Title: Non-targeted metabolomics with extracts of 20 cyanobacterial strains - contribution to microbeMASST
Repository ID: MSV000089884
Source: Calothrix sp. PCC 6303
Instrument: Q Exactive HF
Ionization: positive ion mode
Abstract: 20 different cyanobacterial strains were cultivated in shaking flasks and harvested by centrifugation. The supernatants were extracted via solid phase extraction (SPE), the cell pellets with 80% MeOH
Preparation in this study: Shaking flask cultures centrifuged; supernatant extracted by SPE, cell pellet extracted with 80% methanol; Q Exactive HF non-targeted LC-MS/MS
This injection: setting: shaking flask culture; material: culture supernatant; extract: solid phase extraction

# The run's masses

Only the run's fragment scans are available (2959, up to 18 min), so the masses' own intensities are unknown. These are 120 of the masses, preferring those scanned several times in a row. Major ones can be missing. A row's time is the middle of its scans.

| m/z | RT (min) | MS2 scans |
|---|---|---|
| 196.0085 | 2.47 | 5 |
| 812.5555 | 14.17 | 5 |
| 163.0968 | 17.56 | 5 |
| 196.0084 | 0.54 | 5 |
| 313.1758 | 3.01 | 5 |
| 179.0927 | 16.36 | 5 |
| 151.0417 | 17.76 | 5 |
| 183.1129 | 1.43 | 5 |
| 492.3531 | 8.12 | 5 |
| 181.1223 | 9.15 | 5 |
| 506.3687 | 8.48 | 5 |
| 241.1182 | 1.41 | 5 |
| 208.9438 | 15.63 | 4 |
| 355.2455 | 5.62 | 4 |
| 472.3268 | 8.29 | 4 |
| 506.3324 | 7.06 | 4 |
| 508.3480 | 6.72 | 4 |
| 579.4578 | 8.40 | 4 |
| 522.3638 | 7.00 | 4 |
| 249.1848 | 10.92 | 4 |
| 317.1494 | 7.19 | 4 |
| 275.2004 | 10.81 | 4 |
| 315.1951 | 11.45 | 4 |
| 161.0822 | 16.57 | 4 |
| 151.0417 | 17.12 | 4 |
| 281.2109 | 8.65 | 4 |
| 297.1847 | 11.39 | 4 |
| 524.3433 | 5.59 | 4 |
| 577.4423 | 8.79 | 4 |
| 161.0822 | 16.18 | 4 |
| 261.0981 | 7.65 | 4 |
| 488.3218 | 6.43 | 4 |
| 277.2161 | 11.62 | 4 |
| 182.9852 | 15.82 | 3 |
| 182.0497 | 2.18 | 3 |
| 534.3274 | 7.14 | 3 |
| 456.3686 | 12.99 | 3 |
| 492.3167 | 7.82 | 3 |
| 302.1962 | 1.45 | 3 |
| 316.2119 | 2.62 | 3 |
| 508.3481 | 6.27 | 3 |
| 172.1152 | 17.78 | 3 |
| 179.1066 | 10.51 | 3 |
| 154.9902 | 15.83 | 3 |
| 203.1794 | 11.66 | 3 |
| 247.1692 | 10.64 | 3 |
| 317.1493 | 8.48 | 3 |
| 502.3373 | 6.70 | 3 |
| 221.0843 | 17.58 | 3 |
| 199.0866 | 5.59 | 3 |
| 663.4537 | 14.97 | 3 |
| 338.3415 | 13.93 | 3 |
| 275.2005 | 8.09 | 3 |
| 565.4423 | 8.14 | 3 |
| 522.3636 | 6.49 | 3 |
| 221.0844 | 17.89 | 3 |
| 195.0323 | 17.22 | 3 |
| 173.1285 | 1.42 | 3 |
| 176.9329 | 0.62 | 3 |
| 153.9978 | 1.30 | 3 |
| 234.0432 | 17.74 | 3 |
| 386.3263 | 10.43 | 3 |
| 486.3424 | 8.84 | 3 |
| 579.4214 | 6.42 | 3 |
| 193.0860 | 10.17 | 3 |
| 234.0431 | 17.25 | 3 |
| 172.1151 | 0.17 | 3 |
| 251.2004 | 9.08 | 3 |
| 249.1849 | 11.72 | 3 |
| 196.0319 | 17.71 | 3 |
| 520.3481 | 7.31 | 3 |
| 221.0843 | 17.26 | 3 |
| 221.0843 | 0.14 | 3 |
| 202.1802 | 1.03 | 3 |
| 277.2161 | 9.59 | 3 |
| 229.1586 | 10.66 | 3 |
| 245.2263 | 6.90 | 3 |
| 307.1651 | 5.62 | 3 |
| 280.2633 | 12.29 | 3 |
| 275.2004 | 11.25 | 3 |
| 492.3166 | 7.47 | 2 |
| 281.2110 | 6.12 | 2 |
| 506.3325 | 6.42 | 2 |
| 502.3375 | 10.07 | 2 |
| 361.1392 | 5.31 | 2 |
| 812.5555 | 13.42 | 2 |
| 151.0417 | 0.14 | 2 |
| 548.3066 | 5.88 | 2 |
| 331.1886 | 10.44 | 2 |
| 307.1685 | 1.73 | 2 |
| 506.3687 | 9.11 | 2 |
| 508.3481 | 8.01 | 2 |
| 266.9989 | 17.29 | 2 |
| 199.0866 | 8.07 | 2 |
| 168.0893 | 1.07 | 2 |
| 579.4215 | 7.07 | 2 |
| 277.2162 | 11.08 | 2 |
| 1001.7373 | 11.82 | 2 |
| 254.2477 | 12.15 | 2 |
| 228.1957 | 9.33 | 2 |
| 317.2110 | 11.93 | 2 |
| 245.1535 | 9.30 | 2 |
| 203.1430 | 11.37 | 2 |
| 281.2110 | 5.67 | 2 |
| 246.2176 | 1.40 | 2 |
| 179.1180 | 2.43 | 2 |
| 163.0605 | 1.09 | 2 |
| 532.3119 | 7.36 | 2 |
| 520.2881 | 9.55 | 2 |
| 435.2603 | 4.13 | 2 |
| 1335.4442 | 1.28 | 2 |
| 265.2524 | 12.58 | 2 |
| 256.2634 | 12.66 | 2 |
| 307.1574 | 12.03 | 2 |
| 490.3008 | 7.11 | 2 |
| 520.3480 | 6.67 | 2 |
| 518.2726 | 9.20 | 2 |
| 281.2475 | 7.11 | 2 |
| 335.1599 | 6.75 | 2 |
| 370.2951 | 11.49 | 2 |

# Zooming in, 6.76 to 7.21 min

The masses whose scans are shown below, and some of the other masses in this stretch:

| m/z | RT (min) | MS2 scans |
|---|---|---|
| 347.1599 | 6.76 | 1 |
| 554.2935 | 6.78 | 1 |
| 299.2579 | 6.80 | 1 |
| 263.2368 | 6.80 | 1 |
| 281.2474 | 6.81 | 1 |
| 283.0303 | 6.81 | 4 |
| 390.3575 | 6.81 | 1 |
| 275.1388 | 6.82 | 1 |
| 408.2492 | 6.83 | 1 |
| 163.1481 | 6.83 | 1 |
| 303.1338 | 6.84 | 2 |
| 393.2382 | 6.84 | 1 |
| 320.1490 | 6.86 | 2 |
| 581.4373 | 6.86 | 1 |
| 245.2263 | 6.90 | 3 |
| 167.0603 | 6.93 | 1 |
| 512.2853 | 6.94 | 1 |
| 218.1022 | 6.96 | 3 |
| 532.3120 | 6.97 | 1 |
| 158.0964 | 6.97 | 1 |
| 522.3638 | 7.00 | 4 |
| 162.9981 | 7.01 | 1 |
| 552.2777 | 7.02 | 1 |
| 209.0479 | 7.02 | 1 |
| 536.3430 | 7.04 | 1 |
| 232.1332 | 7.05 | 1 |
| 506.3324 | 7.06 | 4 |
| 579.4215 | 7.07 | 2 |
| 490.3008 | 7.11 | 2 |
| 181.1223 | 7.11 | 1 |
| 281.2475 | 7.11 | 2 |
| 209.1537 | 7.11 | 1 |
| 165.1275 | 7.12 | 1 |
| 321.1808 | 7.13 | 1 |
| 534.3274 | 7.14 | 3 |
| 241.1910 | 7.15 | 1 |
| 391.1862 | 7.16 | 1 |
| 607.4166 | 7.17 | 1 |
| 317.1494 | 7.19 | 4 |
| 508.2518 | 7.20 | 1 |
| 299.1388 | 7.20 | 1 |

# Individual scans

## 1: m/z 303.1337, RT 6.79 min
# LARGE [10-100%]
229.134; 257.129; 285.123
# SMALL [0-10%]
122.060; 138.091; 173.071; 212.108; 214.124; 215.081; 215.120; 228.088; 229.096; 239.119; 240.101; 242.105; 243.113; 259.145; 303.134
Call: Composition C16H19N2O4+; not identified further.
Fragment ions: 303.134 = precursor; 285.123 = C16H17N2O3+; 257.129 = C15H17N2O2+; 243.113 = C14H15N2O2+; 229.134 = C14H17N2O+; 212.108 = C14H14NO+

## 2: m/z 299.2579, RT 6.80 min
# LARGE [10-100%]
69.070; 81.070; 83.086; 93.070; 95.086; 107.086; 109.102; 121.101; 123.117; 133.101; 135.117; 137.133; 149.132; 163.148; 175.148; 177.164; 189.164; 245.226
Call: Composition C18H35O3+; not identified further.
Fragment ions: 245.226 = C18H29+; 163.148 = C12H19+; 149.132 = C11H17+; 137.133 = C10H17+; 135.117 = C10H15+; 133.101 = C10H13+; 123.117 = C9H15+; 121.101 = C9H13+; 109.102 = C8H13+; 107.086 = C8H11+; 95.086 = C7H11+; 93.070 = C7H9+; 83.086 = C6H11+; 81.070 = C6H9+; 69.070 = C5H9+

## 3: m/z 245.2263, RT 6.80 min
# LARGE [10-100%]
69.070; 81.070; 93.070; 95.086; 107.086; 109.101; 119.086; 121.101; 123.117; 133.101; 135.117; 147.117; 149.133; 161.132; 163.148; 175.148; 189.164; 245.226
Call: Composition C18H29+; not identified further.
Fragment ions: 245.226 = precursor; 189.164 = C14H21+; 175.148 = C13H19+; 163.148 = C12H19+; 161.132 = C12H17+; 149.133 = C11H17+; 147.117 = C11H15+; 135.117 = C10H15+; 133.101 = C10H13+; 123.117 = C9H15+; 121.101 = C9H13+; 119.086 = C9H11+; 109.101 = C8H13+; 107.086 = C8H11+; 95.086 = C7H11+; 93.070 = C7H9+; 81.070 = C6H9+; 69.070 = C5H9+

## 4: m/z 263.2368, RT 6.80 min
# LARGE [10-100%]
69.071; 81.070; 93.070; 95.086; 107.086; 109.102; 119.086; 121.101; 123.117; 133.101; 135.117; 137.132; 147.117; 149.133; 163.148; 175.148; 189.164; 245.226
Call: Composition C18H31O+; not identified further.
Fragment ions: 245.226 = C18H29+; 189.164 = C14H21+; 175.148 = C13H19+; 163.148 = C12H19+; 149.133 = C11H17+; 147.117 = C11H15+; 137.132 = C10H17+; 135.117 = C10H15+; 133.101 = C10H13+; 123.117 = C9H15+; 121.101 = C9H13+; 119.086 = C9H11+; 109.102 = C8H13+; 107.086 = C8H11+; 95.086 = C7H11+; 93.070 = C7H9+; 81.070 = C6H9+; 69.071 = C5H9+

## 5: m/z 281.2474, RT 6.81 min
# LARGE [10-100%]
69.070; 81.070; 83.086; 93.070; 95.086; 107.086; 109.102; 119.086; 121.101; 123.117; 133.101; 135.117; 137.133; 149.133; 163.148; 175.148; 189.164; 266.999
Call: Composition C18H33O2+; not identified further.
Fragment ions: 163.148 = C12H19+; 149.133 = C11H17+; 137.133 = C10H17+; 135.117 = C10H15+; 133.101 = C10H13+; 123.117 = C9H15+; 121.101 = C9H13+; 119.086 = C9H11+; 109.102 = C8H13+; 107.086 = C8H11+; 95.086 = C7H11+; 93.070 = C7H9+; 83.086 = C6H11+; 81.070 = C6H9+; 69.070 = C5H9+

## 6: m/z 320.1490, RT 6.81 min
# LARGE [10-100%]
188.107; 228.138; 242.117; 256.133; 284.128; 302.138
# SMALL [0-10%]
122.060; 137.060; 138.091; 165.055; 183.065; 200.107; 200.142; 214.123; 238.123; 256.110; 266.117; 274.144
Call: C17H22NO5+; most likely C17H21NO5 as [M+H]+. No structure assigned.
Fragment ions: 302.138 = C17H20NO4+; 284.128 = C17H18NO3+; 274.144 = C16H20NO3+; 266.117 = C17H16NO2+; 256.133 = C16H18NO2+; 242.117 = C15H16NO2+; 238.123 = C16H16NO+; 228.138 = C15H18NO+; 214.123 = C14H16NO+; 188.107 = C12H14NO+; 165.055 = C9H9O3+; 138.091 = C8H12NO+

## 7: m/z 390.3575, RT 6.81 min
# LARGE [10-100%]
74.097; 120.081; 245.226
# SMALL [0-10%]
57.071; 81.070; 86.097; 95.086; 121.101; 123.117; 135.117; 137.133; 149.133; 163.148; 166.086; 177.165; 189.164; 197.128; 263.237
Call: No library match. Candidate ion formulas, none certain: C22H48NO4+ 0.74. Assuming C22H48NO4+: peaks explained: 163.148 C12H19+, 149.133 C11H17+, 135.117 C10H15+, 57.071 C4H9+.

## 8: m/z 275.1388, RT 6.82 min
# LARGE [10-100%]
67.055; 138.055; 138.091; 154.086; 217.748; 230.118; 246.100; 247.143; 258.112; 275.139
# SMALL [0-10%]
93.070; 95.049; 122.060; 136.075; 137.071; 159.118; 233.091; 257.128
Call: C15H19N2O3+; most likely C15H18N2O3 as [M+H]+. No structure assigned.
Fragment ions: 275.139 = precursor; 258.112 = C15H16NO3+; 257.128 = C15H17N2O2+; 246.100 = C13H14N2O3+•; 230.118 = C14H16NO2+; 159.118 = C12H15+; 154.086 = C8H12NO2+; 138.091 = C8H12NO+; 138.055 = C7H8NO2+; 137.071 = C7H9N2O+; 136.075 = C8H10NO+; 122.060 = C7H8NO+; 95.049 = C6H7O+; 93.070 = C7H9+; 67.055 = C5H7+

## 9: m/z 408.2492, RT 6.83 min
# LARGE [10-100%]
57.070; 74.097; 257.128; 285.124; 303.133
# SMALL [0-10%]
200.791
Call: Tentative composition C21H34N3O5+. This ion alone may not settle the call.
Fragment ions: 74.097 = C4H12N+; 57.070 = C4H9+

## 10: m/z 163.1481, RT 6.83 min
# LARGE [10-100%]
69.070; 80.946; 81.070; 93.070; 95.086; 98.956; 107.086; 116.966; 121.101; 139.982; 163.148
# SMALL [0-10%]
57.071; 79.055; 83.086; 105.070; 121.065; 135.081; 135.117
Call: Composition C12H19+; not identified further.

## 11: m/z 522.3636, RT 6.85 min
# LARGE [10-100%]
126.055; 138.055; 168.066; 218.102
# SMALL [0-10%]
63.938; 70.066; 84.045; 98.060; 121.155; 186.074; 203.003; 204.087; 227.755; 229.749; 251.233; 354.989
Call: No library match. Formula: undetermined. Fragments with one fitting formula: 168.066 C8H10NO3+, 138.055 C7H8NO2+, 126.055 C6H8NO2+, 84.045 C4H6NO+.

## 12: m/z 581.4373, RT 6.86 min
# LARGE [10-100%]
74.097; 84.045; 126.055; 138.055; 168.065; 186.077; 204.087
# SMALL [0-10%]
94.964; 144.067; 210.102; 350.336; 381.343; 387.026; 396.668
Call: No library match. Formula: undetermined. Fragments with one fitting formula: 138.055 C7H8NO2+, 126.055 C6H8NO2+, 84.045 C4H6NO+. Possible markers: 84.045 (glutamate or glutamine fragment).

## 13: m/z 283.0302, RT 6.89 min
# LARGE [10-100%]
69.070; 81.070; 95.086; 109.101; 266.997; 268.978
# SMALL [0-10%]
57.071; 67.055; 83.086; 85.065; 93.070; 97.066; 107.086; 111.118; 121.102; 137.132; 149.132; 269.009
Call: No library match. Formula: undetermined. Fragments with one fitting formula: 81.070 C6H9+, 69.070 C5H9+.

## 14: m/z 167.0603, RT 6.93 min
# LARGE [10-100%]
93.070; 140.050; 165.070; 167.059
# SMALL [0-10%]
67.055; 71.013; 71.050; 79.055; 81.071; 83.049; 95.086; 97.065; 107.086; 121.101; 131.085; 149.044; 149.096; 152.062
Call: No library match. Candidate ion formulas, none certain: C11H7N2+ 0.16. Neutral losses: HCN to 140.050.

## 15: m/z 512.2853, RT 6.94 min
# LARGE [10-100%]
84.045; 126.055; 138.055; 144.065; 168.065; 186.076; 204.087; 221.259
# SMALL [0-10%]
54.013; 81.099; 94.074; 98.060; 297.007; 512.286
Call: Tentative composition C26H42NO9+. Class: Organooxygen compounds.
Fragment ions: 512.286 = precursor; 204.087 = C8H14NO5+; 186.076 = C8H12NO4+; 168.065 = C8H10NO3+; 144.065 = C6H10NO3+; 138.055 = C7H8NO2+; 126.055 = C6H8NO2+; 98.060 = C5H8NO+; 84.045 = C4H6NO+

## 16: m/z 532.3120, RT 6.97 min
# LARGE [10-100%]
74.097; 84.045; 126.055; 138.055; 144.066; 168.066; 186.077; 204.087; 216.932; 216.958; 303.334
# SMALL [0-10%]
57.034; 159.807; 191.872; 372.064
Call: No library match. Formula: undetermined. Fragments with one fitting formula: 168.066 C8H10NO3+, 144.066 C6H10NO3+, 138.055 C7H8NO2+, 126.055 C6H8NO2+, 84.045 C4H6NO+, 74.097 C4H12N+, 57.034 C3H5O+. Possible markers: 84.045 (glutamate or glutamine fragment).

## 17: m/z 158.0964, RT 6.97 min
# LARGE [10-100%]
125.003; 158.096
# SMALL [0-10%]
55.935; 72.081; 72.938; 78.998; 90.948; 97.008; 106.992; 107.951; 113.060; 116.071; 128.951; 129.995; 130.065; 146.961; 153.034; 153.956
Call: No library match. Formula: undetermined. Neutral losses: C2H4 to 130.065. Fragments with one fitting formula: 130.065 C9H8N+. Possible markers: 130.065 (indole methylene).

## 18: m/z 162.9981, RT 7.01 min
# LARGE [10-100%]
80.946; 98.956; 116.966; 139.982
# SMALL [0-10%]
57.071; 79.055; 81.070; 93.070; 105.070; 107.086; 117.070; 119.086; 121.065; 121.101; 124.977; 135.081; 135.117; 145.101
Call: Likely inorganic or metal-containing ion.

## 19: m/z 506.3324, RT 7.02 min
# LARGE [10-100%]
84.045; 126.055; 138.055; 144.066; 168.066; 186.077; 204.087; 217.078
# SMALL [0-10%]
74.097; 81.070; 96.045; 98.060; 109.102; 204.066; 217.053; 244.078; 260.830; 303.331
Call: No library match. Formula: undetermined. Fragments with one fitting formula: 168.066 C8H10NO3+, 144.066 C6H10NO3+, 138.055 C7H8NO2+, 126.055 C6H8NO2+, 84.045 C4H6NO+. Possible markers: 84.045 (glutamate or glutamine fragment).

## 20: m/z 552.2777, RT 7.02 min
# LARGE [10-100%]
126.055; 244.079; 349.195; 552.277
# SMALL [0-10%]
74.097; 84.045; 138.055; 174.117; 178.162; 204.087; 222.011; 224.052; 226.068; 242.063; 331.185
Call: C26H43NNaO10+; most likely C26H43NO10 as [M+Na]+. No structure assigned.
Fragment ions: 552.277 = precursor; 242.063 = C8H13NNaO6+; 226.068 = C8H13NNaO5+; 224.052 = C8H11NNaO5+; 204.087 = C8H14NO5+; 138.055 = C7H8NO2+; 126.055 = C6H8NO2+; 84.045 = C4H6NO+; 74.097 = C4H12N+

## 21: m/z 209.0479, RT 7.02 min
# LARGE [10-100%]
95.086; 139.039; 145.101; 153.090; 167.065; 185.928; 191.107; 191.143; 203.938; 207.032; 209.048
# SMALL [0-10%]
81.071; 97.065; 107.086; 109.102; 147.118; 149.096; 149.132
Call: Likely inorganic or metal-containing ion. This scan alone may not settle the call.

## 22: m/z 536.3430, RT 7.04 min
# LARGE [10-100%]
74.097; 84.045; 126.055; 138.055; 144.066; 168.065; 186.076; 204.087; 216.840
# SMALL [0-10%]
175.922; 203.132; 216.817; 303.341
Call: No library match. Formula: undetermined. Fragments with one fitting formula: 138.055 C7H8NO2+, 126.055 C6H8NO2+, 84.045 C4H6NO+. Possible markers: 84.045 (glutamate or glutamine fragment).

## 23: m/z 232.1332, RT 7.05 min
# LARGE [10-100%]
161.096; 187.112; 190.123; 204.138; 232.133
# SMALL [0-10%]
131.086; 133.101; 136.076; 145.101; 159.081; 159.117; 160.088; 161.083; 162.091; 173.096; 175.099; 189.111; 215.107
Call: Composition C14H18NO2+; not identified further.
Fragment ions: 232.133 = precursor; 215.107 = C14H15O2+; 204.138 = C13H18NO+; 190.123 = C12H16NO+; 187.112 = C13H15O+; 175.099 = C11H13NO+•; 173.096 = C12H13O+; 162.091 = C10H12NO+; 161.096 = C11H13O+; 161.083 = C10H11NO+•; 160.088 = C11H12O+•; 159.117 = C12H15+; 159.081 = C11H11O+; 145.101 = C11H13+; 136.076 = C8H10NO+; 133.101 = C10H13+; 131.086 = C10H11+

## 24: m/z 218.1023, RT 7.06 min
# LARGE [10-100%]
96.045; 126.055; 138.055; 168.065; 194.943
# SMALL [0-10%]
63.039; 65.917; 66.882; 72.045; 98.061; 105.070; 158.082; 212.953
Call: Composition C9H16NO5+; not identified further.
Fragment ions: 168.065 = C8H10NO3+; 138.055 = C7H8NO2+; 126.055 = C6H8NO2+; 96.045 = C5H6NO+

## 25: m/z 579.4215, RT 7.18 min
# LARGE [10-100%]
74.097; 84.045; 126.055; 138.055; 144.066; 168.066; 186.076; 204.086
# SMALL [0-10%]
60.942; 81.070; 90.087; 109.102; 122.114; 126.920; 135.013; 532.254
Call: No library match. Formula: undetermined. Fragments with one fitting formula: 168.066 C8H10NO3+, 144.066 C6H10NO3+, 138.055 C7H8NO2+, 126.055 C6H8NO2+, 84.045 C4H6NO+, 81.070 C6H9+, 74.097 C4H12N+. Possible markers: 84.045 (glutamate or glutamine fragment).

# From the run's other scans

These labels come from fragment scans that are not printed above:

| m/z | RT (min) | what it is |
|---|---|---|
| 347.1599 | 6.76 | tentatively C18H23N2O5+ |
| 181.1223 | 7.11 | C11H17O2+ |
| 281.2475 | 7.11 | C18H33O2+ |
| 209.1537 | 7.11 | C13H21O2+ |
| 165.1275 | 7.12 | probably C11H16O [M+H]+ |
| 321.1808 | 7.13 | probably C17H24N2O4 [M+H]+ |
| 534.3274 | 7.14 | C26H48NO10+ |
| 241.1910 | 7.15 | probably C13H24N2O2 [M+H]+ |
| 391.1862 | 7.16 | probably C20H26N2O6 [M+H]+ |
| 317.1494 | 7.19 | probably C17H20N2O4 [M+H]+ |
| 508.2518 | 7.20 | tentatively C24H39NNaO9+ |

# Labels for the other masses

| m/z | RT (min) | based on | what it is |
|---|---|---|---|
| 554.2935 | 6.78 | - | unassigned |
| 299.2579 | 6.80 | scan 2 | C18H35O3+ |
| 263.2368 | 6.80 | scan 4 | C18H31O+ |
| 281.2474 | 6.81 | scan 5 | C18H33O2+ |
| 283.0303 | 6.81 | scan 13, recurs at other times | unassigned (perhaps background, or a peak's tail) |
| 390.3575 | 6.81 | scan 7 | unassigned |
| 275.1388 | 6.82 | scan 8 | probably C15H18N2O3 [M+H]+ |
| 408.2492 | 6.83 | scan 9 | tentatively C21H34N3O5+ |
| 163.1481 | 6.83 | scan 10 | probably C12H19+ |
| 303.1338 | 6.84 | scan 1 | C16H19N2O4+ |
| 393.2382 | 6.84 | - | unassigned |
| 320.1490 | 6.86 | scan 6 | probably C17H21NO5 [M+H]+ |
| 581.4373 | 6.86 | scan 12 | unassigned |
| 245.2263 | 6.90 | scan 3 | C18H29+ |
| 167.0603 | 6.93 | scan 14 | unassigned |
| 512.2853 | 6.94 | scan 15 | tentatively C26H42NO9+ |
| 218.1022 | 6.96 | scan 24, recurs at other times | C9H16NO5+ (perhaps background, or a peak's tail) |
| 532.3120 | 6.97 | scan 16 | unassigned |
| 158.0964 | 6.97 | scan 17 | unassigned |
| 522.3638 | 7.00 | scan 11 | unassigned |
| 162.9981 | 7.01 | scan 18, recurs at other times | probably an inorganic or metal-containing ion (perhaps background, or a peak's tail) |
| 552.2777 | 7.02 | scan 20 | probably C26H43NO10 [M+Na]+ |
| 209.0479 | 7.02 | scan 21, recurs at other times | probably an inorganic or metal-containing ion (perhaps background, or a peak's tail) |
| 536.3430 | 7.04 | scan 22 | unassigned |
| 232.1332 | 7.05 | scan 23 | C14H18NO2+ |
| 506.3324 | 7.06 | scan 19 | unassigned |
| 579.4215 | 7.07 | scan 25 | unassigned |
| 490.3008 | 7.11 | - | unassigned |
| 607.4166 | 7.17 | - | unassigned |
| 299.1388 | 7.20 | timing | probably [M+H-H2O]+ of the molecule that gives 317.1494 (C17H20N2O4) |

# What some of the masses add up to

- At 7.19 min, 2 masses probably come from one molecule, C17H20N2O4: 317.1494 [M+H]+ and 299.1388 [M+H-H2O]+.